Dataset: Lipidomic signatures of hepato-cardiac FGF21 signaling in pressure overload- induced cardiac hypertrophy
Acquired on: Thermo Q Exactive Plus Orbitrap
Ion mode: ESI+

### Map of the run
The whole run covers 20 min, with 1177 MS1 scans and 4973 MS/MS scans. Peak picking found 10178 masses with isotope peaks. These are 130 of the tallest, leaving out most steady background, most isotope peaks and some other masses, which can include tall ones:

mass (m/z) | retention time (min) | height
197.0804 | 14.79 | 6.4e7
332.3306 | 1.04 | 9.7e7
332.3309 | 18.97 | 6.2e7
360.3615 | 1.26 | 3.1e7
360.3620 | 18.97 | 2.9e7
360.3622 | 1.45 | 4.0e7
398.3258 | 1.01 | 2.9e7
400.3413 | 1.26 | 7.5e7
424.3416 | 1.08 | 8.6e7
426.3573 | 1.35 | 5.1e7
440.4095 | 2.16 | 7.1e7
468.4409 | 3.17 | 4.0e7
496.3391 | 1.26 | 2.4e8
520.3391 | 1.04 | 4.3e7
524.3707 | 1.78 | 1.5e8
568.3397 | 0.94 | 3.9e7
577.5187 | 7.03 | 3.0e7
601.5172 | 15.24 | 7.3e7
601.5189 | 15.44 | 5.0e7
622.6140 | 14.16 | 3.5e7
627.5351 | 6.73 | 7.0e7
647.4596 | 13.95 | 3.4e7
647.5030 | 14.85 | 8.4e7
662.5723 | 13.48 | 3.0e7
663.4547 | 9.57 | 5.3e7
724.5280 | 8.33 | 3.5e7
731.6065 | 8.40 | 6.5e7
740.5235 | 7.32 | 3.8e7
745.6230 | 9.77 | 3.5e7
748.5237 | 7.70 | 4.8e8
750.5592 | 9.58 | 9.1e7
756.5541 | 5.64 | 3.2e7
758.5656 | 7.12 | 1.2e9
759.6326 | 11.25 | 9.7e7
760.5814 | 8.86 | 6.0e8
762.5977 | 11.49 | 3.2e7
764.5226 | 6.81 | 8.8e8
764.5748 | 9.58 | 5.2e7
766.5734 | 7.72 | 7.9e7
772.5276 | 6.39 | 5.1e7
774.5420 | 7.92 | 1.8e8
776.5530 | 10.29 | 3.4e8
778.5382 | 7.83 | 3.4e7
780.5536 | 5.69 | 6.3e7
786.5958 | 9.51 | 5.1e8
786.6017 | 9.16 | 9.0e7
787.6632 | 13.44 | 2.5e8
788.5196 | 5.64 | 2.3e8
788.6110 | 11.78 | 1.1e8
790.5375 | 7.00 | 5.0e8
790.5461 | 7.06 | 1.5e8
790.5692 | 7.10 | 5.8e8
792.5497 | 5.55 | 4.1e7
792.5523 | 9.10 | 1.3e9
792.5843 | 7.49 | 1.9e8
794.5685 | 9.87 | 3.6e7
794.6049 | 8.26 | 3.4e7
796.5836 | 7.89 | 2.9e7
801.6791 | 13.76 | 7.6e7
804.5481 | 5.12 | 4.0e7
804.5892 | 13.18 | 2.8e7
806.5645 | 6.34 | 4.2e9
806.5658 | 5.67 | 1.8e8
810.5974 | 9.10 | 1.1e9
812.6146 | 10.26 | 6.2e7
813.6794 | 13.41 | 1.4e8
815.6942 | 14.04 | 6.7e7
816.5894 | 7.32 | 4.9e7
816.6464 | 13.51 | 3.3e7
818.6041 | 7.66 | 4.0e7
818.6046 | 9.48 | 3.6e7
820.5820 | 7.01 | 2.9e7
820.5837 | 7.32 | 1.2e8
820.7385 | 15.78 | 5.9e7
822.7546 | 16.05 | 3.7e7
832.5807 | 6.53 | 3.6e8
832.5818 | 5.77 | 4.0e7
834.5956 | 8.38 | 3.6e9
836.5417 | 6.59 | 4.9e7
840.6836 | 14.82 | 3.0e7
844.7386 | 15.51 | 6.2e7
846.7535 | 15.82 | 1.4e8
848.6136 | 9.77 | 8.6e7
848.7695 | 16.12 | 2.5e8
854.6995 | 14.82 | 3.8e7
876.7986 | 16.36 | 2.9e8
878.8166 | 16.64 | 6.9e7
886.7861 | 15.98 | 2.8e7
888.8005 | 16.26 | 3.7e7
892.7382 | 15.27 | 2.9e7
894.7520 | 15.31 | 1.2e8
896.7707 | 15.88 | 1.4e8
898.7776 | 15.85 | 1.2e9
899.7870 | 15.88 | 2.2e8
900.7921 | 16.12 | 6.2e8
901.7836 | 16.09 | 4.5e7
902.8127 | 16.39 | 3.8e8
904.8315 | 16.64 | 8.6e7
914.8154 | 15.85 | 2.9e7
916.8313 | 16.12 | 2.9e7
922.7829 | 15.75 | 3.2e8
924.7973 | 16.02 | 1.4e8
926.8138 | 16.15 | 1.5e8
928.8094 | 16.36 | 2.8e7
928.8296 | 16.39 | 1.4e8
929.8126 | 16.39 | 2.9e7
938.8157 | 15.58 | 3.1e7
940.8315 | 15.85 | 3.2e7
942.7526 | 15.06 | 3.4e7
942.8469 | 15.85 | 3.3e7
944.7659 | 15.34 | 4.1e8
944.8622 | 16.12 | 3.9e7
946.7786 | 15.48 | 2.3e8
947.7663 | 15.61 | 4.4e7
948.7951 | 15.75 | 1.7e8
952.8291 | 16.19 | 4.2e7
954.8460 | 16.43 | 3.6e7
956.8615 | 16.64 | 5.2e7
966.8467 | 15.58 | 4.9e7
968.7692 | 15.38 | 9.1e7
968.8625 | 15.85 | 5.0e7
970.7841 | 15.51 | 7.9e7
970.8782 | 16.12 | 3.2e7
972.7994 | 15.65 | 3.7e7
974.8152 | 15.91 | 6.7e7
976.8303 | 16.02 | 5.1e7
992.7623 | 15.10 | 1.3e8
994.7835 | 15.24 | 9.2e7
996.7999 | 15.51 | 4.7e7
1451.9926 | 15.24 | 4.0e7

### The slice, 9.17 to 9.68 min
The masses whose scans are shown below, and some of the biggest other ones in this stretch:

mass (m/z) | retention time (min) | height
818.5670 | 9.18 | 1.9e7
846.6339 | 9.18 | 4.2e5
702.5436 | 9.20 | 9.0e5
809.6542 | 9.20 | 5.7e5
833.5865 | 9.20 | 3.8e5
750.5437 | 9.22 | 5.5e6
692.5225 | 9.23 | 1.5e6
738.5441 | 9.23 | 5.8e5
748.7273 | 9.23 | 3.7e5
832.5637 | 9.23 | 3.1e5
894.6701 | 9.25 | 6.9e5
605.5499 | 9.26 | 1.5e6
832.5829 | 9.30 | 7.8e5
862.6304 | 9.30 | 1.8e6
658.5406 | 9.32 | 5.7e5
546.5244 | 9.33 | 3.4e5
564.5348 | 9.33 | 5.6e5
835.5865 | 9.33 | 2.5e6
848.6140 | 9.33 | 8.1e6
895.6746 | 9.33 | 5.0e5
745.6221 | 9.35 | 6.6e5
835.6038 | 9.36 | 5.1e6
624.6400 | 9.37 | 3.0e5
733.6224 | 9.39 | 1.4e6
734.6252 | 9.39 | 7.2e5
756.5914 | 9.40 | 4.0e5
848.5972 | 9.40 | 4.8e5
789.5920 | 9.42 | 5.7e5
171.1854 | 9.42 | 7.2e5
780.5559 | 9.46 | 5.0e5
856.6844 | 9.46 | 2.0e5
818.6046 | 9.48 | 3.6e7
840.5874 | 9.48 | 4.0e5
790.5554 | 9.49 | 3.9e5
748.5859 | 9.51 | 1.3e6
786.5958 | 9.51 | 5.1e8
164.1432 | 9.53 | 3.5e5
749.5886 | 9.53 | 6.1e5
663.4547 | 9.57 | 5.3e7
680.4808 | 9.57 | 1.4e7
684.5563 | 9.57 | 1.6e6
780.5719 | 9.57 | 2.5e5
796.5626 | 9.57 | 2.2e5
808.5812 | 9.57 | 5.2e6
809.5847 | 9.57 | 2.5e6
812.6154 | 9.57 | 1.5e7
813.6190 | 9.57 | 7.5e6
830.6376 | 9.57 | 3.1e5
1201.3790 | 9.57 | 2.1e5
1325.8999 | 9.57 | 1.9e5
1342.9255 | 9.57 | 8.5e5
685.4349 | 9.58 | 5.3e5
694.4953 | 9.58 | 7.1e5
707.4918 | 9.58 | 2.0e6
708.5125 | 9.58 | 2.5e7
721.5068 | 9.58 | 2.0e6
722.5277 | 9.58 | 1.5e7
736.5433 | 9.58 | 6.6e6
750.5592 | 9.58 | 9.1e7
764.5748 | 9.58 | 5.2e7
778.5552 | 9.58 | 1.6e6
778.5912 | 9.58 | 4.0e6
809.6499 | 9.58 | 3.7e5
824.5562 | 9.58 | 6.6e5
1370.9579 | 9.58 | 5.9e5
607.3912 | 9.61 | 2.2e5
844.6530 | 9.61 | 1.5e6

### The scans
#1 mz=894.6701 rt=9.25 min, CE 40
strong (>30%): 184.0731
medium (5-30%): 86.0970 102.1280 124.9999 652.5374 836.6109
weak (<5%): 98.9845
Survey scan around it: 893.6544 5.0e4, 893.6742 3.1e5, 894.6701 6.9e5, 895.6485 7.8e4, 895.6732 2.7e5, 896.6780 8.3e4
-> Small ions: 102.1280 C6H16N+, 86.0970 C5H12N+. No formula scored well. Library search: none.

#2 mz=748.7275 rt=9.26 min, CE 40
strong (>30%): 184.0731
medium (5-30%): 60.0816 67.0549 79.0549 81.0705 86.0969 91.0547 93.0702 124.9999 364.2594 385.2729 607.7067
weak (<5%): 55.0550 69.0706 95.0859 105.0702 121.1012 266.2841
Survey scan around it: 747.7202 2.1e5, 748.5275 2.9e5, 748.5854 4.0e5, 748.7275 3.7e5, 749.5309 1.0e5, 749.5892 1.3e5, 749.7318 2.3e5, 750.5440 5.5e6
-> Small ions: 93.0702 C7H9+, 91.0547 C7H7+, 86.0969 C5H12N+, 81.0705 C6H9+, 79.0549 C6H7+, 67.0549 C5H7+, 60.0816 C3H10N+. No formula scored well. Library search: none. The spectrum may be mixed.

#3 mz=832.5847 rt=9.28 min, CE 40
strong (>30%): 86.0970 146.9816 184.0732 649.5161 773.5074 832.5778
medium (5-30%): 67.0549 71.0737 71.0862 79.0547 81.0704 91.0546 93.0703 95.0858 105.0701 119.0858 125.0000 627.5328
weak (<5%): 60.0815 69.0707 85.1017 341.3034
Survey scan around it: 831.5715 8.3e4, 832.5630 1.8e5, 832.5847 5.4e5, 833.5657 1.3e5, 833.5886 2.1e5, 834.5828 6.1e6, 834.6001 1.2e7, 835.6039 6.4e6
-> Tentative composition C46H84NNaO8P+.
Assigned peaks:
  832.5778 C46H84NNaO8P+ (precursor)
  773.5074 C43H75NaO8P+ (C3H9N lost)
  627.5328 C39H72NaO4+
  146.9816 C2H5NaO4P+
  119.0858 C9H11+
  105.0701 C8H9+
  95.0858 C7H11+
  93.0703 C7H9+
  91.0546 C7H7+
  86.0970 C5H12N+
  81.0704 C6H9+
  79.0547 C6H7+
  71.0862 C5H11+
  69.0707 C5H9+
  67.0549 C5H7+
  60.0815 C3H10N+

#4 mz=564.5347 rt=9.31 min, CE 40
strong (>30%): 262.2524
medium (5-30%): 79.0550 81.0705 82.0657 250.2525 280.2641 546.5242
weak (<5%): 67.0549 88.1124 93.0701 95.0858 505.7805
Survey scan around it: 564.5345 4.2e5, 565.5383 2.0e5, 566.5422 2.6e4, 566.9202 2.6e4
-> Tentatively the lipid Cer 36:2;O2 (C36H69NO3, [M+H]+).
Assigned peaks:
  546.5242 C36H68NO2+ (H2O lost)
  280.2641 C18H34NO+
  262.2524 C18H32N+
  250.2525 C17H32N+
  82.0657 C5H8N+
  81.0705 C6H9+
  79.0550 C6H7+

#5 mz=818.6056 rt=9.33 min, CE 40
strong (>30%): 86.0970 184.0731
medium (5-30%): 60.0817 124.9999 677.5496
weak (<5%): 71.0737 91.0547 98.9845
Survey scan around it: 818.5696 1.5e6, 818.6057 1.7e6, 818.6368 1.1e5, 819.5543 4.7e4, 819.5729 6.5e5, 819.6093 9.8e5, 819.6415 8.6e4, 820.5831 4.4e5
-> ether phosphatidylcholine; PC O-40:7; C48H84NO7P; [M+H]+.
Assigned peaks:
  184.0731 C5H15NO4P+
  124.9999 C2H6O4P+
  98.9845 H4O4P+
  86.0970 C5H12N+
  60.0817 C3H10N+

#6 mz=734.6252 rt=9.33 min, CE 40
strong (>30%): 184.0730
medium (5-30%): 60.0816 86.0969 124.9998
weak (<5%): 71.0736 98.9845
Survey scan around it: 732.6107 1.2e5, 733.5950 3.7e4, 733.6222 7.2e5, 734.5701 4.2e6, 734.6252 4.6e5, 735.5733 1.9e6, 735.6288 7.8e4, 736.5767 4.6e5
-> Lipid SM 36:0;O2 (C41H85N2O6P, [M+H]+); chains and positions are not fixed. What was isolated is the M+1 isotope of that ion. The spectrum may be mixed.

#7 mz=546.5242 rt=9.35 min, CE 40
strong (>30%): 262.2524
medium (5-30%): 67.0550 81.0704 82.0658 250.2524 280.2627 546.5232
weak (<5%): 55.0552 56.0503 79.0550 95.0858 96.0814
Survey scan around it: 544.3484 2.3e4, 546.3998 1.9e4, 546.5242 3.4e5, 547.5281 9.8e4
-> Appears at about the same time as scan 4, and together they fit one molecule, C36H69NO3, as [M+H]+ there and [M+H-H2O]+ here. Tentatively the lipid Cer 36:2;O2 (C36H69NO3, [M+H-H2O]+).
Assigned peaks:
  546.5232 C36H68NO2+ (precursor)
  262.2524 C18H32N+
  250.2524 C17H32N+
  96.0814 C6H10N+
  95.0858 C7H11+
  82.0658 C5H8N+
  81.0704 C6H9+
  79.0550 C6H7+
  67.0550 C5H7+

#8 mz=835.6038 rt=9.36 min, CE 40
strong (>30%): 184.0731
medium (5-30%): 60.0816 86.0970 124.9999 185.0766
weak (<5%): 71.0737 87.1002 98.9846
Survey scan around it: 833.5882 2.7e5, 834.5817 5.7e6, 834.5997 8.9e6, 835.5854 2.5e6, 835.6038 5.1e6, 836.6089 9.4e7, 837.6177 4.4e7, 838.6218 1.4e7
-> Lipid PC 40:6 (C48H84NO8P, [M+H]+); chains and positions are not fixed. What was isolated is the M+1 isotope of that ion.

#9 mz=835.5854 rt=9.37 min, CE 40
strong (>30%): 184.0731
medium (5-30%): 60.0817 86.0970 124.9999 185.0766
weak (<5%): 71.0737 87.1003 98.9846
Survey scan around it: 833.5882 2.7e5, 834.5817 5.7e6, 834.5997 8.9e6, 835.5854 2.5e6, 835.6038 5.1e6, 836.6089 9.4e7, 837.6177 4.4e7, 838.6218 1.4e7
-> Small ions: 86.0970 C5H12N+, 60.0817 C3H10N+. No formula scored well. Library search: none. The spectrum may be mixed.

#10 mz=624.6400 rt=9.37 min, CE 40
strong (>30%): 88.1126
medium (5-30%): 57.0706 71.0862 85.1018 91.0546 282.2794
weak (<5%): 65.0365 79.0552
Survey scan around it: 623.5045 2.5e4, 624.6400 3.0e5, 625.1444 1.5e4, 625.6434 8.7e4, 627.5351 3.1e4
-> Small ions: 91.0546 C7H7+, 88.1126 C5H14N+, 85.1018 C6H13+, 71.0862 C5H11+, 57.0706 C4H9+. Tentative formulas, best first: C44H82N+ 0.17. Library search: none.

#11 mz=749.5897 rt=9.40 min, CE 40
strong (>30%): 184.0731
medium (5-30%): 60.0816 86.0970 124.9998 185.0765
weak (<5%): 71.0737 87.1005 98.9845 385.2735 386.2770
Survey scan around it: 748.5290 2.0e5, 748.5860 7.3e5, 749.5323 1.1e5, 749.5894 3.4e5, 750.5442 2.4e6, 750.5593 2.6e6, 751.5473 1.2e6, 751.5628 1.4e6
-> Likely the lipid PC 33:0 (C41H82NO8P, [M+H]+). What was isolated is the M+1 isotope of that ion.

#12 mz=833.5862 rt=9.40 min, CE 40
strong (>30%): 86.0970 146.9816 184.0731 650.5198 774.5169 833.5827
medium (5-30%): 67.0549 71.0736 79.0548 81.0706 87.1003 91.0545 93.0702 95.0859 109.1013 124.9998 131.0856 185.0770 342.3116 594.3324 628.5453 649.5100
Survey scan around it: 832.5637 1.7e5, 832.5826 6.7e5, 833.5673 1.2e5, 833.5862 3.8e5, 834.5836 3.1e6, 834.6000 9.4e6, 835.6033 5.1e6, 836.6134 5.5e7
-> Tentative composition C46H84NNaO8P+. What was isolated is the M+1 isotope of that ion.

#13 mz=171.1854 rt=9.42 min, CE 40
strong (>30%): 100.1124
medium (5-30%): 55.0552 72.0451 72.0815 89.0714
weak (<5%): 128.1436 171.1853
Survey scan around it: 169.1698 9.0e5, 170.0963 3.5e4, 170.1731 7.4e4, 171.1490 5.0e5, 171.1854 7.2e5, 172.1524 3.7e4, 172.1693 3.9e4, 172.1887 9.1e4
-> Likely formula C10H22N2 ([M+H]+, ion C10H23N2+).
Assigned peaks:
  171.1853 C10H23N2+ (precursor)
  128.1436 C8H18N+ (C2H5N lost)
  100.1124 C6H14N+ (C4H9N lost)
  72.0815 C4H10N+ (C6H13N lost)
  55.0552 C4H7+

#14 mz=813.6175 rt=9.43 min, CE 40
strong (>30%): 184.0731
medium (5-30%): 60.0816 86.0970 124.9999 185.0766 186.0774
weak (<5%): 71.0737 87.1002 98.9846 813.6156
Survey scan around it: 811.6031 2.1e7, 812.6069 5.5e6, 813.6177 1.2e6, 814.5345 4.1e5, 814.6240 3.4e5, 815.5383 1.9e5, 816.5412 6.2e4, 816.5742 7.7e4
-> Small ions: 86.0970 C5H12N+, 60.0816 C3H10N+. No formula scored well. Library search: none.

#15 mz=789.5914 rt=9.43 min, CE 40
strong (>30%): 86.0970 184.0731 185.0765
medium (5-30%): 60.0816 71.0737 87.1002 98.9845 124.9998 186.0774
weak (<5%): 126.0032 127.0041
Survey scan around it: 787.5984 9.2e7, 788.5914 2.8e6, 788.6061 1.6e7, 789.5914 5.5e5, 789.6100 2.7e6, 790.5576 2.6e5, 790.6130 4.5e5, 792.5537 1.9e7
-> Small ions: 86.0970 C5H12N+, 60.0816 C3H10N+. No formula scored well. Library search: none. The spectrum may be mixed.

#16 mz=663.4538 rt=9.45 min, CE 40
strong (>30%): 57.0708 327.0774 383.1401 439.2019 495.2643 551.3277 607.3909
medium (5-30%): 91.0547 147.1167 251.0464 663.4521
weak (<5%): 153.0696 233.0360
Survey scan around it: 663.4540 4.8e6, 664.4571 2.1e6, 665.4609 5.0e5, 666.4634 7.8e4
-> Small ions: 147.1167 C11H15+, 91.0547 C7H7+, 57.0708 C4H9+. No formula scored well. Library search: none.

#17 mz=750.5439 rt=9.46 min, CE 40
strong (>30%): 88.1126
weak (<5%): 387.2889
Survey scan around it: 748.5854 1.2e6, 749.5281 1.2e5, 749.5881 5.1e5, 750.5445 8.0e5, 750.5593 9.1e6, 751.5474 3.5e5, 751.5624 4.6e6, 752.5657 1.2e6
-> Tentative composition C43H77NO7P+. This scan alone may not settle the call. The spectrum may be mixed.
Assigned peaks:
  88.1126 C5H14N+

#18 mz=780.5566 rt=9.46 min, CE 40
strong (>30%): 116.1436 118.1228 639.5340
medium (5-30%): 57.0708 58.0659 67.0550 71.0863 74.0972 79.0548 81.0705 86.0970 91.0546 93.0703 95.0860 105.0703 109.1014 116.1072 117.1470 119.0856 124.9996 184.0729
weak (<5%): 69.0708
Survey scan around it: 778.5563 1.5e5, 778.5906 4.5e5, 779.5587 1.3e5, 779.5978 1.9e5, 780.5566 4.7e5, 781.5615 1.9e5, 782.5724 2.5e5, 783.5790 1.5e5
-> Tentative composition C44H79NO8P+.
Assigned peaks:
  184.0729 C5H15NO4P+
  124.9996 C2H6O4P+
  119.0856 C9H11+
  118.1228 C6H16NO+
  116.1436 C7H18N+
  116.1072 C6H14NO+
  109.1014 C8H13+
  105.0703 C8H9+
  95.0860 C7H11+
  93.0703 C7H9+
  91.0546 C7H7+
  86.0970 C5H12N+
  81.0705 C6H9+
  79.0548 C6H7+
  74.0972 C4H12N+
  71.0863 C5H11+
  69.0708 C5H9+
  67.0550 C5H7+
  58.0659 C3H8N+
  57.0708 C4H9+

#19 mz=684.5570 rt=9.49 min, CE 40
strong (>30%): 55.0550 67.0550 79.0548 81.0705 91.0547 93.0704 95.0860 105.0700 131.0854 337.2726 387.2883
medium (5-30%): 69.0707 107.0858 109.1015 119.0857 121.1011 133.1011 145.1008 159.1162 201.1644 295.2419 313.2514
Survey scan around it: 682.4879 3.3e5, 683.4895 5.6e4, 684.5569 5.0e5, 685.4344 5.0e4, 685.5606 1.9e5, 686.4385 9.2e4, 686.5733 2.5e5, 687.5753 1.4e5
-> Ion formula C43H74NO5+; adduct and structure open.
Assigned peaks:
  295.2419 C22H31+
  201.1644 C15H21+
  145.1008 C11H13+
  133.1011 C10H13+
  131.0854 C10H11+
  121.1011 C9H13+
  119.0857 C9H11+
  109.1015 C8H13+
  107.0858 C8H11+
  105.0700 C8H9+
  95.0860 C7H11+
  93.0704 C7H9+
  91.0547 C7H7+
  81.0705 C6H9+
  79.0548 C6H7+
  69.0707 C5H9+
  67.0550 C5H7+
  55.0550 C4H7+

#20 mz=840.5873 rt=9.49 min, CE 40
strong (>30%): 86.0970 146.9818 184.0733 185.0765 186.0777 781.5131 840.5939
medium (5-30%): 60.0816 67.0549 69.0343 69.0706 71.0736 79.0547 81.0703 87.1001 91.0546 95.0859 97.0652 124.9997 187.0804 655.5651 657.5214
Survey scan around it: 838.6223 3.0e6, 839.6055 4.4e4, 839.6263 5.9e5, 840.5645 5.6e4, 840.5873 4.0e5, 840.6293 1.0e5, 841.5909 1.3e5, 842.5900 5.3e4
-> Appears at about the same time as scan 5, and the two masses fit one molecule, C48H84NO7P, as [M+H]+ there and [M+Na]+ here. The ion is then C48H84NNaO7P+.
Assigned peaks:
  840.5939 C48H84NNaO7P+ (precursor)
  781.5131 C45H75NaO7P+ (C3H9N lost)
  186.0777 C8H12NO4+
  146.9818 C2H5NaO4P+
  97.0652 C6H9O+
  95.0859 C7H11+
  91.0546 C7H7+
  86.0970 C5H12N+
  81.0703 C6H9+
  79.0547 C6H7+
  69.0706 C5H9+
  69.0343 C4H5O+
  67.0549 C5H7+
  60.0816 C3H10N+

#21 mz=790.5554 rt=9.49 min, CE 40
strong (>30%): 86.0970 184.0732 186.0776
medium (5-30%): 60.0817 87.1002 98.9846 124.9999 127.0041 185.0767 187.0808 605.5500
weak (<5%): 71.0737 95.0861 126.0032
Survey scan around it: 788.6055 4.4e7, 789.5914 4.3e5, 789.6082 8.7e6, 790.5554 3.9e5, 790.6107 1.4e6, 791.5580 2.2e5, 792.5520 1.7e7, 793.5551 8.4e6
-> Likely formula C42H80NO10P ([M+H]+, ion C42H81NO10P+). Class: Glycerophospholipids. The spectrum may be mixed.
Assigned peaks:
  605.5500 C39H73O4+
  186.0776 C8H12NO4+
  184.0732 C5H15NO4P+
  124.9999 C2H6O4P+
  98.9846 H4O4P+
  86.0970 C5H12N+
  60.0817 C3H10N+

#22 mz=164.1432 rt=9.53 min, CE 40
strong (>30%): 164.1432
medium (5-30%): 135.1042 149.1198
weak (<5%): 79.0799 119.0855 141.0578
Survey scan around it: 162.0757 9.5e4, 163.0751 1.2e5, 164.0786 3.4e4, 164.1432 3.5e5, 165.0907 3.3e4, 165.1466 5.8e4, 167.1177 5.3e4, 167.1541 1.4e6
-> Likely formula C11H17N ([M+H]+, ion C11H18N+).
Assigned peaks:
  164.1432 C11H18N+ (precursor)
  149.1198 C10H15N+•
  135.1042 C9H13N+•
  119.0855 C9H11+ (C2H7N lost)
Ranked candidates for C11H17N [M+H]+:
  3,3-dimethyl-5,6,7,8-tetrahydro-2H-quinoline, CC1(C)C=C2CCCCC2=NC1 (6%)
  5-ethenyl-6-ethyl-N-methylcyclohexa-1,5-dien-1-amine, C=CC1=C(CC)C(NC)=CCC1 (6%)
  7-ethyl-N,N-dimethylcyclohepta-1,4,6-trien-1-amine, CCC1=CC=CCC=C1N(C)C (5%)
  2,4,6-triethylpyridine, CCc1cc(CC)nc(CC)c1 (4%)
  other (79%)

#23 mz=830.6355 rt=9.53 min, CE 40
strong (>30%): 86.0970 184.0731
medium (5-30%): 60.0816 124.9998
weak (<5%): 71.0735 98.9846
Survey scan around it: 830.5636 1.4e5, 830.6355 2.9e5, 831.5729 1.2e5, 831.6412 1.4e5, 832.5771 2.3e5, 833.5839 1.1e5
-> Small ions: 86.0970 C5H12N+, 60.0816 C3H10N+. No formula scored well. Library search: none.

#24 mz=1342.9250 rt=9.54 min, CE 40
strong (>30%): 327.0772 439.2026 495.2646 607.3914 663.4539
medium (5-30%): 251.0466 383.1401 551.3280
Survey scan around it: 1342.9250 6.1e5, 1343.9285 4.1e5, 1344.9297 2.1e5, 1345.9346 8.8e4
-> Likely formula C42H63O4P ([2M+NH4]+, ion C84H130NO8P2+). This ion alone may not settle the call.

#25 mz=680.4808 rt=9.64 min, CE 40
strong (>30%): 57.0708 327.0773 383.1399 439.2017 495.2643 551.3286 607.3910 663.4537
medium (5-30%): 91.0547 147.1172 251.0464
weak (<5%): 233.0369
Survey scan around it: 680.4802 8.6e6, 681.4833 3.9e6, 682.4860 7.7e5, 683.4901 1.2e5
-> Appears at about the same time as scan 24, and the two masses fit one molecule, C42H63O4P, as [2M+NH4]+ there and [M+NH4]+ here. Likely Tris(2,4-di-tert-butylphenyl)phosphate, CC(C)(C)c1ccc(OP(=O)(Oc2ccc(C(C)(C)C)cc2C(C)(C)C)Oc2ccc(C(C)(C)C)cc2C(C)(C)C)c(C(C)(C)C)c1 (C42H63O4P, [M+NH4]+).
Assigned peaks:
  663.4537 C42H64O4P+ (NH3 lost)
  607.3910 C38H56O4P+ (C4H11N lost)
  551.3286 C34H48O4P+
  383.1399 C22H24O4P+
  327.0773 C18H16O4P+
  251.0464 C12H12O4P+
  147.1172 C11H15+
  91.0547 C7H7+
  57.0708 C4H9+
Ranked candidates for C42H63O4P [M+NH4]+:
  Tris(2,4-di-tert-butylphenyl)phosphate, CC(C)(C)c1ccc(OP(=O)(Oc2ccc(C(C)(C)C)cc2C(C)(C)C)Oc2ccc(C(C)(C)C)cc2C(C)(C)C)c(C(C)(C)C)c1 (71%)
  other (29%)

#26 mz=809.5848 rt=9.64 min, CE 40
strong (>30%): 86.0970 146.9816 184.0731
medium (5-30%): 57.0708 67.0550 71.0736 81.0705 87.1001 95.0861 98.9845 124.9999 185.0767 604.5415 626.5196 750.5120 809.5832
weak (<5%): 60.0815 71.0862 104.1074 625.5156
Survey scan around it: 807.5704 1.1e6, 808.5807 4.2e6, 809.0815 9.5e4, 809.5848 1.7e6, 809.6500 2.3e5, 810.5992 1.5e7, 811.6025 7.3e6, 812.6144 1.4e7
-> Tentative composition C45H82N2O8P+. This ion alone may not settle the call.
Assigned peaks:
  809.5832 C45H82N2O8P+ (precursor)
  750.5120 C42H73NO8P+ (C3H9N lost)
  184.0731 C5H15NO4P+
  124.9999 C2H6O4P+
  98.9845 H4O4P+
  95.0861 C7H11+
  86.0970 C5H12N+
  81.0705 C6H9+
  67.0550 C5H7+
  60.0815 C3H10N+
  57.0708 C4H9+

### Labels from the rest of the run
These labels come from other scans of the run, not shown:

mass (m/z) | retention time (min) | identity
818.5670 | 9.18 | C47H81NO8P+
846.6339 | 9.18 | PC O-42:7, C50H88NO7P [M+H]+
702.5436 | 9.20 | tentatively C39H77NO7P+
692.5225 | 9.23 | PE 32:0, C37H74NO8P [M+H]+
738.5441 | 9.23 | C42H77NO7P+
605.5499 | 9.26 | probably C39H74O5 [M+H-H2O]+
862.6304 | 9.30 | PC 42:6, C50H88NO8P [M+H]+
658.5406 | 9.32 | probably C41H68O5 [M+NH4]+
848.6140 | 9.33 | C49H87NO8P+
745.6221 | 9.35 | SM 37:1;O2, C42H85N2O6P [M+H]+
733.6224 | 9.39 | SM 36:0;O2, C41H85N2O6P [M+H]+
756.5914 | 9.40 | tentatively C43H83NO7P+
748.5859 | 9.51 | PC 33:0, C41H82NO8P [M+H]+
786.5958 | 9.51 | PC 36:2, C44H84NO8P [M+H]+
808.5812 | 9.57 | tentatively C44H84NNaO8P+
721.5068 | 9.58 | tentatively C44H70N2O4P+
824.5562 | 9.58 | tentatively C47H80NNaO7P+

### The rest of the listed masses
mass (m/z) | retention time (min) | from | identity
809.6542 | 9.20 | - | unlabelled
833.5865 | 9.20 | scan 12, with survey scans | probably an isotope peak of 832.5829
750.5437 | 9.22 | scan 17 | tentatively C43H77NO7P+ (the spectrum may be mixed)
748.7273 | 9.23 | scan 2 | unlabelled
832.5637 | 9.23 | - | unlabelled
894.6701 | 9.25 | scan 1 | unlabelled
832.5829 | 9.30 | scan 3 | tentatively C46H84NNaO8P+
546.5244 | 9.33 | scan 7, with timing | probably [M+H-H2O]+ of the molecule that gives 564.5348 (tentatively Cer 36:2;O2)
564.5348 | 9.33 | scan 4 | tentatively Cer 36:2;O2, C36H69NO3 [M+H]+
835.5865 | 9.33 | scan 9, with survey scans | probably an isotope peak of 834.5825
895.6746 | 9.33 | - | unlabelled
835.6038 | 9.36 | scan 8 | perhaps an isotope peak of C48H85NO8P+
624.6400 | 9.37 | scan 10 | unlabelled
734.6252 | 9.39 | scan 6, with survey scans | probably an isotope peak of 733.6224
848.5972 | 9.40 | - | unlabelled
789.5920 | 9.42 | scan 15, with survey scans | probably an isotope peak of 786.5958
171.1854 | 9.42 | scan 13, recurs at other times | probably C10H22N2 [M+H]+ (perhaps background, or a peak's tail)
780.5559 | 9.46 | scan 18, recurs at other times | tentatively C44H79NO8P+ (perhaps background, or a peak's tail)
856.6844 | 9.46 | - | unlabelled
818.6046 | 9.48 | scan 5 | PC O-40:7, C48H84NO7P [M+H]+
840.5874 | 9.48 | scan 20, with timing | probably [M+Na]+ of the molecule that gives 818.6046 (PC O-40:7)
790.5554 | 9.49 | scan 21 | probably C42H80NO10P [M+H]+ (the spectrum may be mixed)
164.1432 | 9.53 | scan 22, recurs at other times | probably C11H17N [M+H]+ (perhaps background, or a peak's tail)
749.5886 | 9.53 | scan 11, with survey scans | probably an isotope peak of 748.5859
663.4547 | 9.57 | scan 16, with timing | probably [M+H]+ of the molecule that gives 680.4808 (likely Tris(2,4-di-tert-butylphenyl)phosphate), usually a lab contaminant
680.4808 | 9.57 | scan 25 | likely Tris(2,4-di-tert-butylphenyl)phosphate, C42H63O4P [M+NH4]+, usually a lab contaminant
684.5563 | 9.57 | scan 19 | C43H74NO5+
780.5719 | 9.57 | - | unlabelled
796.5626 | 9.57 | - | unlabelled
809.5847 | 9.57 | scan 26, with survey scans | probably an isotope peak of 808.5812, and not the ion that its scan alone suggests
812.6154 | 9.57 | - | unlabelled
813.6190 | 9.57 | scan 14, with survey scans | probably an isotope peak of 812.6154
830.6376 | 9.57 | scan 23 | unlabelled
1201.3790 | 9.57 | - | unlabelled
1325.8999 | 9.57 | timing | probably [2M+H]+ of the molecule that gives 680.4808 (likely Tris(2,4-di-tert-butylphenyl)phosphate), usually a lab contaminant
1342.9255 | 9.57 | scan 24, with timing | probably [2M+NH4]+ of the molecule that gives 680.4808 (likely Tris(2,4-di-tert-butylphenyl)phosphate), usually a lab contaminant
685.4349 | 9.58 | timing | probably [M+Na]+ of the molecule that gives 680.4808 (likely Tris(2,4-di-tert-butylphenyl)phosphate), usually a lab contaminant
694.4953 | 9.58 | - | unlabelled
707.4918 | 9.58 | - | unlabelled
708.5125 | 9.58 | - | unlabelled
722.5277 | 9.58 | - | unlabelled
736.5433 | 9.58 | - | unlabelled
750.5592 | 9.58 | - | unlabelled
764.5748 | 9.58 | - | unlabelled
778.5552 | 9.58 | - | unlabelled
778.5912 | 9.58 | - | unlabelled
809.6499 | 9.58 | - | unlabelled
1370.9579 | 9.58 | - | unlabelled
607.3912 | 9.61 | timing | probably an in-source fragment of the molecule that gives 680.4808 (likely Tris(2,4-di-tert-butylphenyl)phosphate), usually a lab contaminant
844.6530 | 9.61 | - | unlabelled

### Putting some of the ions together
- At 9.33 min, 2 masses probably come from one molecule, tentatively Cer 36:2;O2 (C36H69NO3): 564.5348 [M+H]+ and 546.5244 [M+H-H2O]+.
- At 9.48 min, 2 masses probably come from one molecule, PC O-40:7 (C48H84NO7P): 818.6046 [M+H]+ and 840.5874 [M+Na]+.
- At 9.57 min, 6 masses probably come from one molecule, likely Tris(2,4-di-tert-butylphenyl)phosphate (C42H63O4P), usually a lab contaminant: 680.4808 [M+NH4]+, 663.4547 [M+H]+, 685.4349 [M+Na]+, 1325.8999 [2M+H]+, 1342.9255 [2M+NH4]+ and 607.3912 fragment.